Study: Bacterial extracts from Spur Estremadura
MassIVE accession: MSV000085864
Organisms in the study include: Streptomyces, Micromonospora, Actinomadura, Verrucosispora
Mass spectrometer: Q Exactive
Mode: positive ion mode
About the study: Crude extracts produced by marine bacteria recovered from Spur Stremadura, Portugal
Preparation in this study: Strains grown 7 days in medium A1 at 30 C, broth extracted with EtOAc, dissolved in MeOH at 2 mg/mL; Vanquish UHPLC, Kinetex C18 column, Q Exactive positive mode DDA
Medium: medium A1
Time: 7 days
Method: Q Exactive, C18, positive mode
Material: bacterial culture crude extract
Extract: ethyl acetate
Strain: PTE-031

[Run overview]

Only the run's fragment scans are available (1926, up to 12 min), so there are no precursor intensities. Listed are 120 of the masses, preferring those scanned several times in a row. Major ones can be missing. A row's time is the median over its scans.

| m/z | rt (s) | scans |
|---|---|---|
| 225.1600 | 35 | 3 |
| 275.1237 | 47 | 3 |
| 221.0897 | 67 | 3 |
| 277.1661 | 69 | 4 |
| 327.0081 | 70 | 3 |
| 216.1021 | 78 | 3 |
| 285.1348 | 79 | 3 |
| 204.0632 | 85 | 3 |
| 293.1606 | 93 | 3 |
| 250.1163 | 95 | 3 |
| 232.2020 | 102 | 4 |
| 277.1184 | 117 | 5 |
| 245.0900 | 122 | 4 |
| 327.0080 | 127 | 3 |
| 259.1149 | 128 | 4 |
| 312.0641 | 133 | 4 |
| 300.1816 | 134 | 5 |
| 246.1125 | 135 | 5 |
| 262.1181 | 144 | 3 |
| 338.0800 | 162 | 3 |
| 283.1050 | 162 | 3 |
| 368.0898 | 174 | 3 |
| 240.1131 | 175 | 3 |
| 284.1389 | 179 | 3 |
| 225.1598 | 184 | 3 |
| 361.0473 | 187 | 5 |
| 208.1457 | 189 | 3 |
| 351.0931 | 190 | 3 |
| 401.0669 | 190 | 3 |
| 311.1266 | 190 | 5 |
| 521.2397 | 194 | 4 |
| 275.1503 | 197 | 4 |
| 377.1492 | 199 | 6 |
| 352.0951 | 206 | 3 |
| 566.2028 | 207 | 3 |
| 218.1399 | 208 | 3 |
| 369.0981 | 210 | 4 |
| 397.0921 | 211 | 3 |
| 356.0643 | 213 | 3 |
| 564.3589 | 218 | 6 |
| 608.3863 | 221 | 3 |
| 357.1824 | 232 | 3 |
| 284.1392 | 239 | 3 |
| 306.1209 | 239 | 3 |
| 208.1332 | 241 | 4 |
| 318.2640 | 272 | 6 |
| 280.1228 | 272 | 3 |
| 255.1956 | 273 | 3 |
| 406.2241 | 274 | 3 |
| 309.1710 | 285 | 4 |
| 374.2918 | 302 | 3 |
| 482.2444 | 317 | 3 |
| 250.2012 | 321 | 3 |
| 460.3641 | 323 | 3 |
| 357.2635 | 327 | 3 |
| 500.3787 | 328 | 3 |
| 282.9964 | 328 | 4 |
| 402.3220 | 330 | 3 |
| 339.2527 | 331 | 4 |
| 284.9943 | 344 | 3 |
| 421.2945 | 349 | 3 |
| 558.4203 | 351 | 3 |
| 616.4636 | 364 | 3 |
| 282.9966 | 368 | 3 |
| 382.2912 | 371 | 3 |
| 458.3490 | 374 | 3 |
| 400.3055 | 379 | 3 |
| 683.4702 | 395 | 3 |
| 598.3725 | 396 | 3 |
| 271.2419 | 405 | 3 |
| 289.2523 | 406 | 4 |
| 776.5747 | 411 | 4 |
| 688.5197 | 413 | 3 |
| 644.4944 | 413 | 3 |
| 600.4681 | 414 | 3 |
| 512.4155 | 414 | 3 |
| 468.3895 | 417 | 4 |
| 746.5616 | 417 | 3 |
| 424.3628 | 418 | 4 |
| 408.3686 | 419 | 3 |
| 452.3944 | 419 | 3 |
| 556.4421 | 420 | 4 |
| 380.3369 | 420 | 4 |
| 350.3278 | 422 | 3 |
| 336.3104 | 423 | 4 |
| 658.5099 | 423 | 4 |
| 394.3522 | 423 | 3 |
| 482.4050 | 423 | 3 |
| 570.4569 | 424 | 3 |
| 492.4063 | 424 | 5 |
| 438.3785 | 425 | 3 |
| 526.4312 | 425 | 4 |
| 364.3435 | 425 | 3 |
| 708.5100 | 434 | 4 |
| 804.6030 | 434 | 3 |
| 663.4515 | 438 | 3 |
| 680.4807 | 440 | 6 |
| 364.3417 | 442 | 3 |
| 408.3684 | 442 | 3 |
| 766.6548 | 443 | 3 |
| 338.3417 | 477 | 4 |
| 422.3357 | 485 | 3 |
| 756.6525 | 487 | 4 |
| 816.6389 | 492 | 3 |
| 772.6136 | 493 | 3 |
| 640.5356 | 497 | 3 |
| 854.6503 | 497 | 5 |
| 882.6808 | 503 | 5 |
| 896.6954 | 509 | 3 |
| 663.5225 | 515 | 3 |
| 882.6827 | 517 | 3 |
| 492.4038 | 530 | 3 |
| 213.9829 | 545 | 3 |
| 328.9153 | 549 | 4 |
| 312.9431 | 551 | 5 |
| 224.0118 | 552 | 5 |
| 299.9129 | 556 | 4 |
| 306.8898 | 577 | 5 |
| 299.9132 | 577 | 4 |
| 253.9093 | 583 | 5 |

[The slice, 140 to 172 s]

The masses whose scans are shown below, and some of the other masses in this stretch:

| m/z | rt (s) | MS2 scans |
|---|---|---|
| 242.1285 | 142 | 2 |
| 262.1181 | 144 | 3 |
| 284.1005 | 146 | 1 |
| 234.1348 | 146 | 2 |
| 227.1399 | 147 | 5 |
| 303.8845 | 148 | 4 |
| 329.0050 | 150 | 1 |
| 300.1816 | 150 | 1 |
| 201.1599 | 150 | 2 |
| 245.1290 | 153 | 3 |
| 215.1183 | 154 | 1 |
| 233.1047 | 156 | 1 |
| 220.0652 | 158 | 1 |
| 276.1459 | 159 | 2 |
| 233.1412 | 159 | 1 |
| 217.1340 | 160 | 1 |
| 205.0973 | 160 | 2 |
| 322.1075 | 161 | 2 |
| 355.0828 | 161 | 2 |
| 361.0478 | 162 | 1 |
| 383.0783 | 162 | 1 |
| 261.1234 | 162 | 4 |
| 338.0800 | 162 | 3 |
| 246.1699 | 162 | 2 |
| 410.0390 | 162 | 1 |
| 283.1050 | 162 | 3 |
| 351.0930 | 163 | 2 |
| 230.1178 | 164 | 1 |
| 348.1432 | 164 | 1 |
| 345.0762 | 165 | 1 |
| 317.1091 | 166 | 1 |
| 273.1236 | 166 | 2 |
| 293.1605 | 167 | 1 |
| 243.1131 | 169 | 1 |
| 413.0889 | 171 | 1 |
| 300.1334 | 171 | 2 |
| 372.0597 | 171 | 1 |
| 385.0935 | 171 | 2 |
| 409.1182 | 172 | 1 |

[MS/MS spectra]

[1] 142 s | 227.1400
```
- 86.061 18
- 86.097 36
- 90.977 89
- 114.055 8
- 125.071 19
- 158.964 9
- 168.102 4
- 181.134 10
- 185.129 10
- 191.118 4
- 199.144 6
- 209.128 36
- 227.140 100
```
C11H19N2O3+; most likely C11H18N2O3 as [M+H]+. No structure assigned. Class: Carboxylic acids and derivatives.
Chance of each structure for C11H18N2O3 [M+H]+:
  cyclo(L-Leu-L-4-Hyp), CC(C)CC1NC(=O)C2CC(O)CN2C1=O, p=0.09
  CCC(C)C1NC(=O)C2CC(O)CN2C1=O, p=0.08
  CC(C)CC1NC(=O)C2C(O)CCN2C1=O, p=0.07
  CC(C)CC1N=C(O)C2CCC(O)N2C1=O, p=0.03
  other, p=0.73
Annotated peaks:
  m/z 86.061 C4H8NO+
  m/z 86.097 C5H12N+
  m/z 114.055 C5H8NO2+
  m/z 125.071 C6H9N2O+
  m/z 168.102 C9H14NO2+
  m/z 181.134 C10H17N2O+
  m/z 185.129 C9H17N2O2+
  m/z 191.118 C11H15N2O+
  m/z 199.144 C10H19N2O2+
  m/z 209.128 C11H17N2O2+
  m/z 227.140 C11H19N2O3+ (precursor)

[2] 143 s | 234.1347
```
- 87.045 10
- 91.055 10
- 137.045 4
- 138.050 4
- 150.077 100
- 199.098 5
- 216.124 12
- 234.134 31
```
C11H16N5O+; most likely C11H15N5O as [M+H]+. No structure assigned. Class: Imidazopyrimidines.
Annotated peaks:
  m/z 91.055 C7H7+
  m/z 137.045 C5H5N4O+
  m/z 150.077 C6H8N5+
  m/z 199.098 C11H11N4+
  m/z 216.124 C11H14N5+
  m/z 234.134 C11H16N5O+ (precursor)

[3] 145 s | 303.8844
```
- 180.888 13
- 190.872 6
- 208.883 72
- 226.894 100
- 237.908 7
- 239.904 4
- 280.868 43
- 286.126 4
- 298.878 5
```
Likely inorganic or metal-containing ion.

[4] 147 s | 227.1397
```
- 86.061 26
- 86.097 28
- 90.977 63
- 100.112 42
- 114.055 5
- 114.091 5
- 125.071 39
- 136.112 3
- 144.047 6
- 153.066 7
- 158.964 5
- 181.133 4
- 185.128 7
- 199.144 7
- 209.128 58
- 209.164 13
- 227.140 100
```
C11H19N2O3+; most likely C11H18N2O3 as [M+H]+. No structure assigned.
Annotated peaks:
  m/z 86.061 C4H8NO+
  m/z 86.097 C5H12N+
  m/z 100.112 C6H14N+
  m/z 114.055 C5H8NO2+
  m/z 114.091 C6H12NO+
  m/z 125.071 C6H9N2O+
  m/z 136.112 C9H14N+
  m/z 153.066 C7H9N2O2+
  m/z 181.133 C10H17N2O+
  m/z 185.128 C9H17N2O2+
  m/z 199.144 C10H19N2O2+
  m/z 209.128 C11H17N2O2+
  m/z 227.140 C11H19N2O3+ (precursor)

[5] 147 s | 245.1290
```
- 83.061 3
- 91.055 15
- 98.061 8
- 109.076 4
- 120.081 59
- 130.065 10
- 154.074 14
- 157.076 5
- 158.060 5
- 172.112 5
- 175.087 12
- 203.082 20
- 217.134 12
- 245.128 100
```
Composition C14H17N2O2+; not identified further.
Annotated peaks:
  m/z 83.061 C4H7N2+
  m/z 91.055 C7H7+
  m/z 98.061 C5H8NO+
  m/z 109.076 C6H9N2+
  m/z 120.081 C8H10N+
  m/z 130.065 C9H8N+
  m/z 154.074 C7H10N2O2+•
  m/z 157.076 C10H9N2+
  m/z 158.060 C10H8NO+
  m/z 172.112 C12H14N+
  m/z 175.087 C10H11N2O+
  m/z 203.082 C11H11N2O2+
  m/z 217.134 C13H17N2O+
  m/z 245.128 C14H17N2O2+ (precursor)

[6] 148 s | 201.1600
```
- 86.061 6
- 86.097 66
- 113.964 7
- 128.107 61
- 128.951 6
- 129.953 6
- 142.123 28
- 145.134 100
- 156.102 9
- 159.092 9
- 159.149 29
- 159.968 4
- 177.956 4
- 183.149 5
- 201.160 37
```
C10H20N2O2, [M+H]+: CCC(=O)NCCCCCNC(C)=O or an isomer (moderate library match).
Annotated peaks:
  m/z 86.061 C4H8NO+
  m/z 86.097 C5H12N+
  m/z 128.107 C7H14NO+
  m/z 142.123 C8H16NO+
  m/z 145.134 C7H17N2O+
  m/z 159.149 C8H19N2O+
  m/z 183.149 C10H19N2O+
  m/z 201.160 C10H21N2O2+ (precursor)

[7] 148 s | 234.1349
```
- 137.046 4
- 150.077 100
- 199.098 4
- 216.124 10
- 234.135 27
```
C11H16N5O+; most likely C11H15N5O as [M+H]+. No structure assigned. Class: Imidazopyrimidines.
Annotated peaks:
  m/z 137.046 C5H5N4O+
  m/z 150.077 C6H8N5+
  m/z 199.098 C11H11N4+
  m/z 216.124 C11H14N5+
  m/z 234.135 C11H16N5O+ (precursor)

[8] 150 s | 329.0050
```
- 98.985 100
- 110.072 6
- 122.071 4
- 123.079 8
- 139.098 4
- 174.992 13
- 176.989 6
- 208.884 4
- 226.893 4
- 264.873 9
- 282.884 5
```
C10H14KN2O4S2+; most likely C10H14N2O4S2 as [M+K]+. No structure assigned. Class: Benzene and substituted derivatives. This scan alone may not settle the call.
Annotated peaks:
  m/z 98.985 C2H4KO2+
  m/z 176.989 C6H6KN2S+

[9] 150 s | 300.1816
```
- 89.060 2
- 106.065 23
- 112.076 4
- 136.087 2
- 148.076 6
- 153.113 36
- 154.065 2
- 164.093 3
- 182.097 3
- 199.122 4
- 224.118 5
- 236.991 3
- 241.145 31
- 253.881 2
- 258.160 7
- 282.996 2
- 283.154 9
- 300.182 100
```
Precursor loses NH3 to 283.154. By mass alone: 106.065 C7H8N+, 89.060 C4H9O2+. No confident formula. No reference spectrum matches.

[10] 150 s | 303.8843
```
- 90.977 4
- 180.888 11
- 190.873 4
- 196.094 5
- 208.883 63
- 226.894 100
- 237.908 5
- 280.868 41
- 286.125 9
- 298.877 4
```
Likely inorganic or metal-containing ion.

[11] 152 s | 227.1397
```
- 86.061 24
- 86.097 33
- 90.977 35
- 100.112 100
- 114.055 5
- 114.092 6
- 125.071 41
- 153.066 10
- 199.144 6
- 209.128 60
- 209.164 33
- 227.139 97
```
C11H19N2O3+; most likely C11H18N2O3 as [M+H]+. No structure assigned. Class: Carboxylic acids and derivatives.
Annotated peaks:
  m/z 86.061 C4H8NO+
  m/z 86.097 C5H12N+
  m/z 100.112 C6H14N+
  m/z 114.055 C5H8NO2+
  m/z 114.092 C6H12NO+
  m/z 125.071 C6H9N2O+
  m/z 153.066 C7H9N2O2+
  m/z 199.144 C10H19N2O2+
  m/z 209.128 C11H17N2O2+
  m/z 227.139 C11H19N2O3+ (precursor)

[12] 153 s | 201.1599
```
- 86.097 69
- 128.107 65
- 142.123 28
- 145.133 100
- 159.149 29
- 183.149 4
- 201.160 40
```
C10H20N2O2, [M+H]+, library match (level 2). SMILES CCC(=O)NCCCCCNC(C)=O Isomers are not excluded.
Annotated peaks:
  m/z 86.097 C5H12N+
  m/z 128.107 C7H14NO+
  m/z 142.123 C8H16NO+
  m/z 145.133 C7H17N2O+
  m/z 159.149 C8H19N2O+
  m/z 183.149 C10H19N2O+
  m/z 201.160 C10H21N2O2+ (precursor)

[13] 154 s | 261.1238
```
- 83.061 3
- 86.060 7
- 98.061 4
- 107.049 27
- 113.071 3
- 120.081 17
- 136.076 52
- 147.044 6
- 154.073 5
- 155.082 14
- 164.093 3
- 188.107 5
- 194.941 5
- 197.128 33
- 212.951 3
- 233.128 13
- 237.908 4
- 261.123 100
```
Composition C14H17N2O3+; not identified further. Class: Carboxylic acids and derivatives.
Annotated peaks:
  m/z 83.061 C4H7N2+
  m/z 86.060 C4H8NO+
  m/z 98.061 C5H8NO+
  m/z 107.049 C7H7O+
  m/z 113.071 C5H9N2O+
  m/z 120.081 C8H10N+
  m/z 136.076 C8H10NO+
  m/z 147.044 C9H7O2+
  m/z 155.082 C7H11N2O2+
  m/z 188.107 C12H14NO+
  m/z 233.128 C13H17N2O2+
  m/z 261.123 C14H17N2O3+ (precursor)

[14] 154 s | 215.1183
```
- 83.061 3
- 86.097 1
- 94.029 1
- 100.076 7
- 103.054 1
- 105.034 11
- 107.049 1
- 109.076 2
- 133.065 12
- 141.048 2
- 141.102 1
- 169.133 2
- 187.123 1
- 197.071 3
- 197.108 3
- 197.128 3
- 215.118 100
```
C13H15N2O+; most likely C13H14N2O as [M+H]+. No structure assigned.
Chance of each structure for C13H14N2O [M+H]+:
  2-(4-methylpyrazol-1-yl)-1-phenylpropan-1-one, Cc1cnn(C(C)C(=O)c2ccccc2)c1, p=0.19
  2-(2-methylimidazol-1-yl)-1-phenylpropan-1-one, Cc1nccn1C(C)C(=O)c1ccccc1, p=0.06
  2-(3-methylpyrazol-1-yl)-1-phenylpropan-1-one, Cc1ccn(C(C)C(=O)c2ccccc2)n1, p=0.05
  other, p=0.70
Annotated peaks:
  m/z 83.061 C4H7N2+
  m/z 94.029 C5H4NO+
  m/z 100.076 C5H10NO+
  m/z 103.054 C8H7+
  m/z 105.034 C7H5O+
  m/z 107.049 C7H7O+
  m/z 109.076 C6H9N2+
  m/z 133.065 C9H9O+
  m/z 187.123 C12H15N2+
  m/z 197.108 C13H13N2+
  m/z 215.118 C13H15N2O+ (precursor)

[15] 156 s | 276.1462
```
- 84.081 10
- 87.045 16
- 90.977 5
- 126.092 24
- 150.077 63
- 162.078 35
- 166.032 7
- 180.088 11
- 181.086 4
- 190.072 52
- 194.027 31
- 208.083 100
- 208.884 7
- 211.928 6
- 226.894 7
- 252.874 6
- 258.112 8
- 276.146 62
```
Ion formula probably C13H18N5O2+.
Annotated peaks:
  m/z 84.081 C5H10N+
  m/z 87.045 C4H7O2+
  m/z 126.092 C7H12NO+
  m/z 150.077 C6H8N5+
  m/z 162.078 C7H8N5+
  m/z 180.088 C7H10N5O+
  m/z 190.072 C8H8N5O+
  m/z 208.083 C8H10N5O2+
  m/z 276.146 C13H18N5O2+ (precursor)

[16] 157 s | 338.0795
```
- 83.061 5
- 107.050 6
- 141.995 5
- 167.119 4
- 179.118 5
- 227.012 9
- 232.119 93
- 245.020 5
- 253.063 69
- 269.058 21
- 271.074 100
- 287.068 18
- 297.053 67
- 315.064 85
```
Probably not a sample metabolite as such: iron adduct ion, FeC13H20N3O4+. This scan alone may not settle the call.

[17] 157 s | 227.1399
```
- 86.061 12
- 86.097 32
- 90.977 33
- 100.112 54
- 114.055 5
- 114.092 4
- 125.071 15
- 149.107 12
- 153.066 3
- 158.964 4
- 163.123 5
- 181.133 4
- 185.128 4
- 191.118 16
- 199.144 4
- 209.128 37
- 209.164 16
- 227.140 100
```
C11H19N2O3+; most likely C11H18N2O3 as [M+H]+. No structure assigned.
Annotated peaks:
  m/z 86.061 C4H8NO+
  m/z 86.097 C5H12N+
  m/z 100.112 C6H14N+
  m/z 114.055 C5H8NO2+
  m/z 114.092 C6H12NO+
  m/z 125.071 C6H9N2O+
  m/z 149.107 C9H13N2+
  m/z 153.066 C7H9N2O2+
  m/z 163.123 C10H15N2+
  m/z 181.133 C10H17N2O+
  m/z 185.128 C9H17N2O2+
  m/z 191.118 C11H15N2O+
  m/z 199.144 C10H19N2O2+
  m/z 209.128 C11H17N2O2+
  m/z 227.140 C11H19N2O3+ (precursor)

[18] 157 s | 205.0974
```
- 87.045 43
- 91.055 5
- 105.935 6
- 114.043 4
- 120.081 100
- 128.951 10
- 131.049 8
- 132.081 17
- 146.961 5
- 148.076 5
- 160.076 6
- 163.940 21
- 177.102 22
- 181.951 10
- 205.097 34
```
[M+H]+ of C11H12N2O2; a weak lead is O=C1CNC(=O)C(Cc2ccccc2)N1 or something close to it. Class: Carboxylic acids and derivatives.
Annotated peaks:
  m/z 87.045 C4H7O2+
  m/z 91.055 C7H7+
  m/z 120.081 C8H10N+
  m/z 131.049 C9H7O+
  m/z 132.081 C9H10N+
  m/z 148.076 C9H10NO+
  m/z 160.076 C10H10NO+
  m/z 177.102 C10H13N2O+
  m/z 205.097 C11H13N2O2+ (precursor)

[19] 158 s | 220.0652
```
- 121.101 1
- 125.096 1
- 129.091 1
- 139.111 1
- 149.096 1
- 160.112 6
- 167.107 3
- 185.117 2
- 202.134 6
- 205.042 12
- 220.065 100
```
By mass alone: 125.096 C8H13O+. No confident formula. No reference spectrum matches.

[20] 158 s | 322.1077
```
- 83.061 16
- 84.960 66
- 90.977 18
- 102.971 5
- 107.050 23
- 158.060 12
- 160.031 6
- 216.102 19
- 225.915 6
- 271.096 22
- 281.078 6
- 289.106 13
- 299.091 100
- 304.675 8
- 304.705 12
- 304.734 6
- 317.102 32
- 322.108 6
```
Probably not a sample metabolite as such: calcium adduct ion, CaC13H20N3O4+.

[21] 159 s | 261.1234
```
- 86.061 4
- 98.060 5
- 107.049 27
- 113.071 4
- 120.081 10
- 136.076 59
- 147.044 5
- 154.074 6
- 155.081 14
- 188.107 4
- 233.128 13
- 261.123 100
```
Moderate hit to cyclo(tyrosyl-prolyl), O=C1C(Cc2ccc(O)cc2)N=C(O)C2CCCN12; C14H16N2O3 as [M+H]+. The formula is firmer than the structure. (Organic acids and derivatives > Carboxylic acids and derivatives).
Annotated peaks:
  m/z 98.060 C5H8NO+
  m/z 107.049 C7H7O+
  m/z 113.071 C5H9N2O+
  m/z 136.076 C8H10NO+
  m/z 147.044 C9H7O2+
  m/z 154.074 C7H10N2O2+•
  m/z 155.081 C7H11N2O2+
  m/z 188.107 C12H14NO+
  m/z 233.128 C13H17N2O2+
  m/z 261.123 C14H17N2O3+ (precursor)

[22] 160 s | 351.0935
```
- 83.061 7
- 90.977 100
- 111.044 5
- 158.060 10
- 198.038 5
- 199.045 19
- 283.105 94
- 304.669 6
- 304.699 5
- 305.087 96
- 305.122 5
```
Precursor loses CH2O2 to 305.087. By mass alone: 83.061 C4H7N2+. No confident formula. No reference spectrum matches.

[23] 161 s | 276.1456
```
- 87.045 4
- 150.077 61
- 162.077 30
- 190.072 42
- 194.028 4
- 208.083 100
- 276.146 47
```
Ion formula probably C13H18N5O2+.
Annotated peaks:
  m/z 87.045 C4H7O2+
  m/z 150.077 C6H8N5+
  m/z 162.077 C7H8N5+
  m/z 190.072 C8H8N5O+
  m/z 208.083 C8H10N5O2+
  m/z 276.146 C13H18N5O2+ (precursor)

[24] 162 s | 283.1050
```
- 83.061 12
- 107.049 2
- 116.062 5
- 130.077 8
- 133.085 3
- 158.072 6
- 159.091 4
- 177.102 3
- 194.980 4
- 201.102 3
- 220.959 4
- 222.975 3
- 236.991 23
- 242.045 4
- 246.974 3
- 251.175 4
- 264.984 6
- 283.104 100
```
Ion formula probably C14H16N2NaO3+. This scan alone may not settle the call.

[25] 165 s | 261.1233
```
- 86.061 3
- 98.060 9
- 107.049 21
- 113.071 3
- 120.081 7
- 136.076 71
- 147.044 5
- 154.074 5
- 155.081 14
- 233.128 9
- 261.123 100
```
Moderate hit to cyclo(tyrosyl-prolyl), O=C1C(Cc2ccc(O)cc2)N=C(O)C2CCCN12; C14H16N2O3 as [M+H]+. The formula is firmer than the structure.
Annotated peaks:
  m/z 98.060 C5H8NO+
  m/z 107.049 C7H7O+
  m/z 113.071 C5H9N2O+
  m/z 136.076 C8H10NO+
  m/z 147.044 C9H7O2+
  m/z 155.081 C7H11N2O2+
  m/z 233.128 C13H17N2O2+
  m/z 261.123 C14H17N2O3+ (precursor)

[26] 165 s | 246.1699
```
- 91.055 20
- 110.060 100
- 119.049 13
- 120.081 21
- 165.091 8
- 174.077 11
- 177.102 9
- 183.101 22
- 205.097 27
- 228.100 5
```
Composition C12H24NO4+; not identified further. This scan alone may not settle the call.
Annotated peaks:
  m/z 91.055 C7H7+
  m/z 119.049 C8H7O+
  m/z 165.091 C10H13O2+
  m/z 183.101 C10H15O3+

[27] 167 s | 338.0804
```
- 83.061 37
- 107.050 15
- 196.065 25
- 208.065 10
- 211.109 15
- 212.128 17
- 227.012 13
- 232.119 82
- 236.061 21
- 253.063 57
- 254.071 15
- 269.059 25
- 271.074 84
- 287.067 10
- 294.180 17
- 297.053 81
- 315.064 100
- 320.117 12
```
Probably not a sample metabolite as such: iron adduct ion, FeC13H20N3O4+. This scan alone may not settle the call.

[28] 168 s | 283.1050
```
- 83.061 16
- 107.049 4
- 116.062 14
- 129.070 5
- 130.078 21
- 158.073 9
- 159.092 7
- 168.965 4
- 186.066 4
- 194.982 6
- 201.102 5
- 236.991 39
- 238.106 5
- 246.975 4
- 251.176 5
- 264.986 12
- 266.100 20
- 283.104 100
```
Ion formula probably C14H16N2NaO3+. This scan alone may not settle the call.

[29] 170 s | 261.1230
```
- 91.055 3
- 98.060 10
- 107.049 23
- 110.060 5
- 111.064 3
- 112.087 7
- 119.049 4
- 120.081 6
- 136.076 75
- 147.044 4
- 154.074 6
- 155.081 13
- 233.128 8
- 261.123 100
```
Tentative: cyclo(tyrosyl-prolyl) (C14H16N2O3, [M+H]+), O=C1C(Cc2ccc(O)cc2)N=C(O)C2CCCN12, or a close isomer. Compound class: Organic acids and derivatives / Carboxylic acids and derivatives.
Annotated peaks:
  m/z 98.060 C5H8NO+
  m/z 107.049 C7H7O+
  m/z 119.049 C8H7O+
  m/z 136.076 C8H10NO+
  m/z 147.044 C9H7O2+
  m/z 155.081 C7H11N2O2+
  m/z 233.128 C13H17N2O2+
  m/z 261.123 C14H17N2O3+ (precursor)

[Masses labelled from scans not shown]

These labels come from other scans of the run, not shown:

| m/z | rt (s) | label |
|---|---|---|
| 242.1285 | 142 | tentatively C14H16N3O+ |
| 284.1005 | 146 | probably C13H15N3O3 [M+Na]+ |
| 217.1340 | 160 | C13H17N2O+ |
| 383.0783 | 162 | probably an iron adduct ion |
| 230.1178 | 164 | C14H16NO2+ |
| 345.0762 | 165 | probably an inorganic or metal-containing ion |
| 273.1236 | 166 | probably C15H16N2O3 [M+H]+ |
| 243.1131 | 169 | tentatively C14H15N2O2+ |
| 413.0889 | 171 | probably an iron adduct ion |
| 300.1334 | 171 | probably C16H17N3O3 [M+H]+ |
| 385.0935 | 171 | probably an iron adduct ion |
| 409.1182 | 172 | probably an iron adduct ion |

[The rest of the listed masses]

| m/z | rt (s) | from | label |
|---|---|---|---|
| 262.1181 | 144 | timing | probably [M+H]+ of the molecule that gives 284.1005 (C13H15N3O3) |
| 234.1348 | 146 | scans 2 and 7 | probably C11H15N5O [M+H]+ |
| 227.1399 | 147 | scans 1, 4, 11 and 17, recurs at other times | probably C11H18N2O3 [M+H]+ (perhaps background, or a peak's tail) |
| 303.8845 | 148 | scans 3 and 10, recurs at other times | probably an inorganic or metal-containing ion (perhaps background, or a peak's tail) |
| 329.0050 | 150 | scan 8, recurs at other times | probably C10H14N2O4S2 [M+K]+ (perhaps background, or a peak's tail) |
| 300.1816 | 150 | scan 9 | unknown |
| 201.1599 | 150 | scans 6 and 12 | putatively CCC(=O)NCCCCCNC(C)=O, C10H20N2O2 [M+H]+ |
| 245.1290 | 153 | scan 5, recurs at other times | C14H17N2O2+ (perhaps background, or a peak's tail) |
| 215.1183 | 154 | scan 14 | probably C13H14N2O [M+H]+ |
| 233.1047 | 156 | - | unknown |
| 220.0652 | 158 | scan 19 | unknown |
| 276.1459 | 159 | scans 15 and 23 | tentatively C13H18N5O2+ |
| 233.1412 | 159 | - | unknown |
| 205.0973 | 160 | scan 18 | tentatively O=C1CNC(=O)C(Cc2ccccc2)N1 or an isomer, C11H12N2O2 [M+H]+ |
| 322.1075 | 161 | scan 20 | probably a calcium adduct ion |
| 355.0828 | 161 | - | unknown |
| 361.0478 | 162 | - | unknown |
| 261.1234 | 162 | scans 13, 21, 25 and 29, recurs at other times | tentatively cyclo(tyrosyl-prolyl) or an isomer, C14H16N2O3 [M+H]+ (perhaps background, or a peak's tail) |
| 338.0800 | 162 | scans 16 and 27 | probably an iron adduct ion |
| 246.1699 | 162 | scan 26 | probably C12H24NO4+ |
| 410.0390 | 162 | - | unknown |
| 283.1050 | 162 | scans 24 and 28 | tentatively C14H16N2NaO3+ |
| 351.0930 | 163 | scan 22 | unknown |
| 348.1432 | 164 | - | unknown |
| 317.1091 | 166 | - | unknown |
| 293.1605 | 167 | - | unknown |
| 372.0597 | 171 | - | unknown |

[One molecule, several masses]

- At 146 s, 2 masses probably come from one molecule, C13H15N3O3: 284.1005 [M+Na]+ and 262.1181 [M+H]+.